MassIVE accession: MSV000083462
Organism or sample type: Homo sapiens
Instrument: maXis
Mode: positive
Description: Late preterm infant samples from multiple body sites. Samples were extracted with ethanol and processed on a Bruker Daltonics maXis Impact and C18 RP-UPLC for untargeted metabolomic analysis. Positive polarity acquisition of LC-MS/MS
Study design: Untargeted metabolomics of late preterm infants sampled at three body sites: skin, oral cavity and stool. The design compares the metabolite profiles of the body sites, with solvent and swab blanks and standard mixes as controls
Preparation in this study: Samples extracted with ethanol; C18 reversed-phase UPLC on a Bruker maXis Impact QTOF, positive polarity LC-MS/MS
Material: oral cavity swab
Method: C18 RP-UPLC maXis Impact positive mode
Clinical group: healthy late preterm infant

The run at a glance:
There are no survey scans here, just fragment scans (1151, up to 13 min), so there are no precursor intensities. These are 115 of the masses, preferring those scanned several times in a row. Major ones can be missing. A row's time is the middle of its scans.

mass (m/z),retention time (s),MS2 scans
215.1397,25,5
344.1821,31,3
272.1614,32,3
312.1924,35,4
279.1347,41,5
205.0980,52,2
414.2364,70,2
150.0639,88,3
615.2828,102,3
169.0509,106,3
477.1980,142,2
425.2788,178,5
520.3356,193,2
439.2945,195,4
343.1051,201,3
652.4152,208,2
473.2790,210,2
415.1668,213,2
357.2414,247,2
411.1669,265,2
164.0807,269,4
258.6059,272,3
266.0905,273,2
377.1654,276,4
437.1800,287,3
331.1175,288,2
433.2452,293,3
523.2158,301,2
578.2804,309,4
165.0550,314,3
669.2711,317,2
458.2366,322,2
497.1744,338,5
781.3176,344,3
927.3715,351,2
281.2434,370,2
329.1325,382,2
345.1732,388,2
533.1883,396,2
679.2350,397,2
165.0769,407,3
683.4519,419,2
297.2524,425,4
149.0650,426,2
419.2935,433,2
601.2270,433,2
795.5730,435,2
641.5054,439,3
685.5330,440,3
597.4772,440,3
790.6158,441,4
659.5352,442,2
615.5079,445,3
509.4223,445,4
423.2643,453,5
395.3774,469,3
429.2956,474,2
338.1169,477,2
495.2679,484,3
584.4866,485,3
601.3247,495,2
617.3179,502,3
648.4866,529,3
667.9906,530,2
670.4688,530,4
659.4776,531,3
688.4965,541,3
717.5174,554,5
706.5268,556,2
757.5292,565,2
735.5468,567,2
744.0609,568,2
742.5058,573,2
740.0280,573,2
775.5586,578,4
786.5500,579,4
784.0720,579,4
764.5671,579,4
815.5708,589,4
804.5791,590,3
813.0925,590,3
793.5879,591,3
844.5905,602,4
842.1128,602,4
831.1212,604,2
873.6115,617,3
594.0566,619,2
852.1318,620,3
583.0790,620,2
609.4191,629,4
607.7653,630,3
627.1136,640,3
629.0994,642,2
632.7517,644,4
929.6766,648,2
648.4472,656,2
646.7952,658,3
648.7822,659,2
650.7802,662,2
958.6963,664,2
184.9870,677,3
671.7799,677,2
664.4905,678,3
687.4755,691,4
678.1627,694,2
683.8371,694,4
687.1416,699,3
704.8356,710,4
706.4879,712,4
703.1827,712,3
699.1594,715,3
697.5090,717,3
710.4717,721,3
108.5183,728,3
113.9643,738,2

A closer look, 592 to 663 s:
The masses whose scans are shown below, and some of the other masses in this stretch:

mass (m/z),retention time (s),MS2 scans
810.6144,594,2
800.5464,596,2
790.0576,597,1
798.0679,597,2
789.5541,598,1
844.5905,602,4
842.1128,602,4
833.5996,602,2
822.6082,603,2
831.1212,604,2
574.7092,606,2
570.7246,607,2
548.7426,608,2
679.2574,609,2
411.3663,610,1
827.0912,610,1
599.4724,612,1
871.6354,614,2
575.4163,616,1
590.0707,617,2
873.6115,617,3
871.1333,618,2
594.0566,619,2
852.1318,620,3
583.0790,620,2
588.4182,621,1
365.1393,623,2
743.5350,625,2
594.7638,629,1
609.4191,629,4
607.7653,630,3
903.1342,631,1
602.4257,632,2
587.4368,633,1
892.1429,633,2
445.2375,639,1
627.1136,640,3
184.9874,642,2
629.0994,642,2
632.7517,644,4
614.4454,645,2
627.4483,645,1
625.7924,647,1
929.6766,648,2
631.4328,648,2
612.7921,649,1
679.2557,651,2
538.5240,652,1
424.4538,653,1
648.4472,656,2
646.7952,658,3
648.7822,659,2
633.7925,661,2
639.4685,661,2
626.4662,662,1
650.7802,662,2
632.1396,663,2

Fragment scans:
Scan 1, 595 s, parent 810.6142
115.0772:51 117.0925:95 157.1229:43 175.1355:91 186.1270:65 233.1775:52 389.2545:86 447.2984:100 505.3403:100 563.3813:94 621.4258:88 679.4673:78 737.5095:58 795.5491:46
Small ions: 117.0925 C6H13O2+, 115.0772 C6H11O2+.

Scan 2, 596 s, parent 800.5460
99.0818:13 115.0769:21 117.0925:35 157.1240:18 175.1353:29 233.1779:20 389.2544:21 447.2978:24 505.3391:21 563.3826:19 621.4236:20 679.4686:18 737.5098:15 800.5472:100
Small ions: 157.1240 C9H17O2+, 117.0925 C6H13O2+, 115.0769 C6H11O2+, 99.0818 C6H11O+.

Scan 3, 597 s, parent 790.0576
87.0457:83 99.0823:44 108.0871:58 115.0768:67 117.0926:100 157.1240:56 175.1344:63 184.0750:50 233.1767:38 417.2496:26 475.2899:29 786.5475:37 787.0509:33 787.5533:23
Small ions: 157.1240 C9H17O2+, 117.0926 C6H13O2+, 115.0768 C6H11O2+, 87.0457 C4H7O2+.

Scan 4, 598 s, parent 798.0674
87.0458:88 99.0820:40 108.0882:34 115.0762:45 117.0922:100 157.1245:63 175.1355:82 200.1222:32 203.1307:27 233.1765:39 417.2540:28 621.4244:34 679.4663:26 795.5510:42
Small ions: 117.0922 C6H13O2+, 99.0820 C6H11O+.

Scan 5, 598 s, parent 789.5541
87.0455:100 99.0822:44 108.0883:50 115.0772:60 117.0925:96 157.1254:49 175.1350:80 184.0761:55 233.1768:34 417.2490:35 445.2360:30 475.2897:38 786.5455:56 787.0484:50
Small ions: 117.0925 C6H13O2+, 115.0772 C6H11O2+, 99.0822 C6H11O+, 87.0455 C4H7O2+.

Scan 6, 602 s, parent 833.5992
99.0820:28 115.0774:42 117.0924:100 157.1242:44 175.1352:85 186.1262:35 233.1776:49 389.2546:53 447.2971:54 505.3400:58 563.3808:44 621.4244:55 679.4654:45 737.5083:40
Small ions: 157.1242 C9H17O2+, 117.0924 C6H13O2+, 99.0820 C6H11O+.

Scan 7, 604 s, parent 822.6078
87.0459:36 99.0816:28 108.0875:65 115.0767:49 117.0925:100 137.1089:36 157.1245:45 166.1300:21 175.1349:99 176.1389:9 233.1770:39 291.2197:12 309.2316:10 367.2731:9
Small ions: 137.1089 C8H13N2+, 117.0925 C6H13O2+, 115.0767 C6H11O2+, 99.0816 C6H11O+.

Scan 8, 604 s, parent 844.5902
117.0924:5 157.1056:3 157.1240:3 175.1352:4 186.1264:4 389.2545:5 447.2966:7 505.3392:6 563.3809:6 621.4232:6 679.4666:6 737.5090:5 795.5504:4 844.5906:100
Small ions: 157.1240 C9H17O2+, 117.0924 C6H13O2+.

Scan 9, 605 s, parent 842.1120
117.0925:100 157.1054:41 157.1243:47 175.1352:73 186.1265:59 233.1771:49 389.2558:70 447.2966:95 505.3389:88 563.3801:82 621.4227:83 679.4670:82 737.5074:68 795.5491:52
Small ions: 157.1243 C9H17O2+, 117.0925 C6H13O2+.

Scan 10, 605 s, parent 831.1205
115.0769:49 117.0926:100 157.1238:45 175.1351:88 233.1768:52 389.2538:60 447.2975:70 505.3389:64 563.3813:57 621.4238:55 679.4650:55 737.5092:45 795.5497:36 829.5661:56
Small ions: 157.1238 C9H17O2+, 117.0926 C6H13O2+, 115.0769 C6H11O2+.

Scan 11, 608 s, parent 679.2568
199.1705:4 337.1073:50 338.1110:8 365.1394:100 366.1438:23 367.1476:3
Candidate ion formulas, none certain: C40H39O10+, score 0.15.

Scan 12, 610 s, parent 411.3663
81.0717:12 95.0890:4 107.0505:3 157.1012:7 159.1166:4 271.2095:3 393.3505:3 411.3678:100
Composition C29H47O+; not identified further. A better scan would help confirm this.

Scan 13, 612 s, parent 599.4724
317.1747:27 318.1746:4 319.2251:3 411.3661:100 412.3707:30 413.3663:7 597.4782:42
C38H63O5+; most likely C38H62O5 as [M+H]+. No structure assigned.
Ranked candidates for C38H62O5 [M+H]+:
  CCC(CCC(C)C1CCC2C3C(=O)C=C4CC(OC(=O)CCCCCCCC(=O)O)CCC4(C)C3CCC12C)C(C)C (in silico): 0.15
  something else: 0.85
Assigned peaks:
  413.3663 = C25H49O4+
  411.3661 = C29H47O+
  317.1747 = C19H25O4+

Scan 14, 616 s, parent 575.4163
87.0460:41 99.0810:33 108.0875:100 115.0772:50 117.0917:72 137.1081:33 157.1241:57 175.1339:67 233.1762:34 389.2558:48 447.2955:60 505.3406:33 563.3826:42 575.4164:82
Small ions: 157.1241 C9H17O2+, 137.1081 C8H13N2+, 115.0772 C6H11O2+.

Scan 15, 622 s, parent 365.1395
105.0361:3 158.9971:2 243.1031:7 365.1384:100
Best ion formula, uncertain: C22H21O5+.
Assigned peaks:
  365.1384 = C22H21O5+ (precursor)
  243.1031 = C15H15O3+

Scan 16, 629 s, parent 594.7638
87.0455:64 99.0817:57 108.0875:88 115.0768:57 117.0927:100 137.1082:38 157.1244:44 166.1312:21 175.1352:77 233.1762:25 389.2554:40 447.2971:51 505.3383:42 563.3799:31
Small ions: 157.1244 C9H17O2+, 137.1082 C8H13N2+, 117.0927 C6H13O2+, 115.0768 C6H11O2+, 99.0817 C6H11O+, 87.0455 C4H7O2+.

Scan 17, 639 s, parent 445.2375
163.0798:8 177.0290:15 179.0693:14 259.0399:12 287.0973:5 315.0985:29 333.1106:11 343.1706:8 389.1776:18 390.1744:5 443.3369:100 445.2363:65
Best ion formula, uncertain: C20H39NaO7P+.

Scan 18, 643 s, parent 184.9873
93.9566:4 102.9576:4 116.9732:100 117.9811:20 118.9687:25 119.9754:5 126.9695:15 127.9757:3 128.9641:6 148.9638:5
Likely inorganic or metal-containing ion.

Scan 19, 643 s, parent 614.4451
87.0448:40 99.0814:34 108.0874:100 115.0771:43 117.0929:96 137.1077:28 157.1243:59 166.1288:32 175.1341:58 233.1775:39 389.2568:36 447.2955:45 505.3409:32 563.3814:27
Small ions: 157.1243 C9H17O2+, 137.1077 C8H13N2+, 117.0929 C6H13O2+, 115.0771 C6H11O2+, 87.0448 C4H7O2+.

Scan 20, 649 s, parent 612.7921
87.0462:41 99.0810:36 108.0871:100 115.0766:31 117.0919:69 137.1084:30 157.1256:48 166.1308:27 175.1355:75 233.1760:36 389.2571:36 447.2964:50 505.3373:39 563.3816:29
Small ions: 137.1084 C8H13N2+, 115.0766 C6H11O2+.

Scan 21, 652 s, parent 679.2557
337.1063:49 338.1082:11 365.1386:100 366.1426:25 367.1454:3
Candidate ion formulas, none certain: C38H40NaO10+, score 0.16; C26H44N2NaO17+, score 0.09.

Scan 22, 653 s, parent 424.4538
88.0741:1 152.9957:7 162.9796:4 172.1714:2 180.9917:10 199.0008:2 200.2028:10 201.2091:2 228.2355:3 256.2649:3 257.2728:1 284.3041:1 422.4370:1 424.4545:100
Composition C28H58NO+; not identified further. A better scan would help confirm this.

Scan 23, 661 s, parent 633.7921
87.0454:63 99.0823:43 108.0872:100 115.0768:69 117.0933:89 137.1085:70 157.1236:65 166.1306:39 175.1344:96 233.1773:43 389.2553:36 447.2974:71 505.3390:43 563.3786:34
Small ions: 137.1085 C8H13N2+, 115.0768 C6H11O2+, 87.0454 C4H7O2+.

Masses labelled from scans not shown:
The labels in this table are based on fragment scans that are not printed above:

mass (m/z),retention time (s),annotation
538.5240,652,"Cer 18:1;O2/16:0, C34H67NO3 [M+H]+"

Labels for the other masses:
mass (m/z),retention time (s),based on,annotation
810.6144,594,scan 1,unlabelled
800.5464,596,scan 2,unlabelled
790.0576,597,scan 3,unlabelled
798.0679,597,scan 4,unlabelled
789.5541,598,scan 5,unlabelled
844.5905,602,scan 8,unlabelled
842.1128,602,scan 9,unlabelled
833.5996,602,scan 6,unlabelled
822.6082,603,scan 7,unlabelled
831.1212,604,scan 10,unlabelled
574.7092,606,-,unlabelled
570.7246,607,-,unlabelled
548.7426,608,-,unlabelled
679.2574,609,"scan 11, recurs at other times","unlabelled (perhaps background, or a peak's tail)"
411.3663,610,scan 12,probably C29H47O+
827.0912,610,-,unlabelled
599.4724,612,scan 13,probably C38H62O5 [M+H]+
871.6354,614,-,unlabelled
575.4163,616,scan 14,unlabelled
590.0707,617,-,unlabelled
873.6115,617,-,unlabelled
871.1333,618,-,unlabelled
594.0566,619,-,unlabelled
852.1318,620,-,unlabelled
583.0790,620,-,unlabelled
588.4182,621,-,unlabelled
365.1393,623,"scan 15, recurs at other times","tentatively C22H21O5+ (perhaps background, or a peak's tail)"
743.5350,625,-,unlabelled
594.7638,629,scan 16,unlabelled
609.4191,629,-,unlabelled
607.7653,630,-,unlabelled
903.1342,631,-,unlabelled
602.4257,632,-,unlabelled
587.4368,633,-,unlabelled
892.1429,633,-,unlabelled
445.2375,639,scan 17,tentatively C20H39NaO7P+
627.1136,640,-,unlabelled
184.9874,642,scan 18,probably an inorganic or metal-containing ion
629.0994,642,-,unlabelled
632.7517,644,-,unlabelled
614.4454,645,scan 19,unlabelled
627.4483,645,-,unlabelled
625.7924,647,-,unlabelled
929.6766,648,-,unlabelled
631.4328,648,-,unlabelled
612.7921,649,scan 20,unlabelled
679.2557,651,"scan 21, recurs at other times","unlabelled (perhaps background, or a peak's tail)"
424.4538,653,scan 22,probably C28H58NO+
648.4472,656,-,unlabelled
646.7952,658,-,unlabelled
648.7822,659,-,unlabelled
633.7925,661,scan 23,unlabelled
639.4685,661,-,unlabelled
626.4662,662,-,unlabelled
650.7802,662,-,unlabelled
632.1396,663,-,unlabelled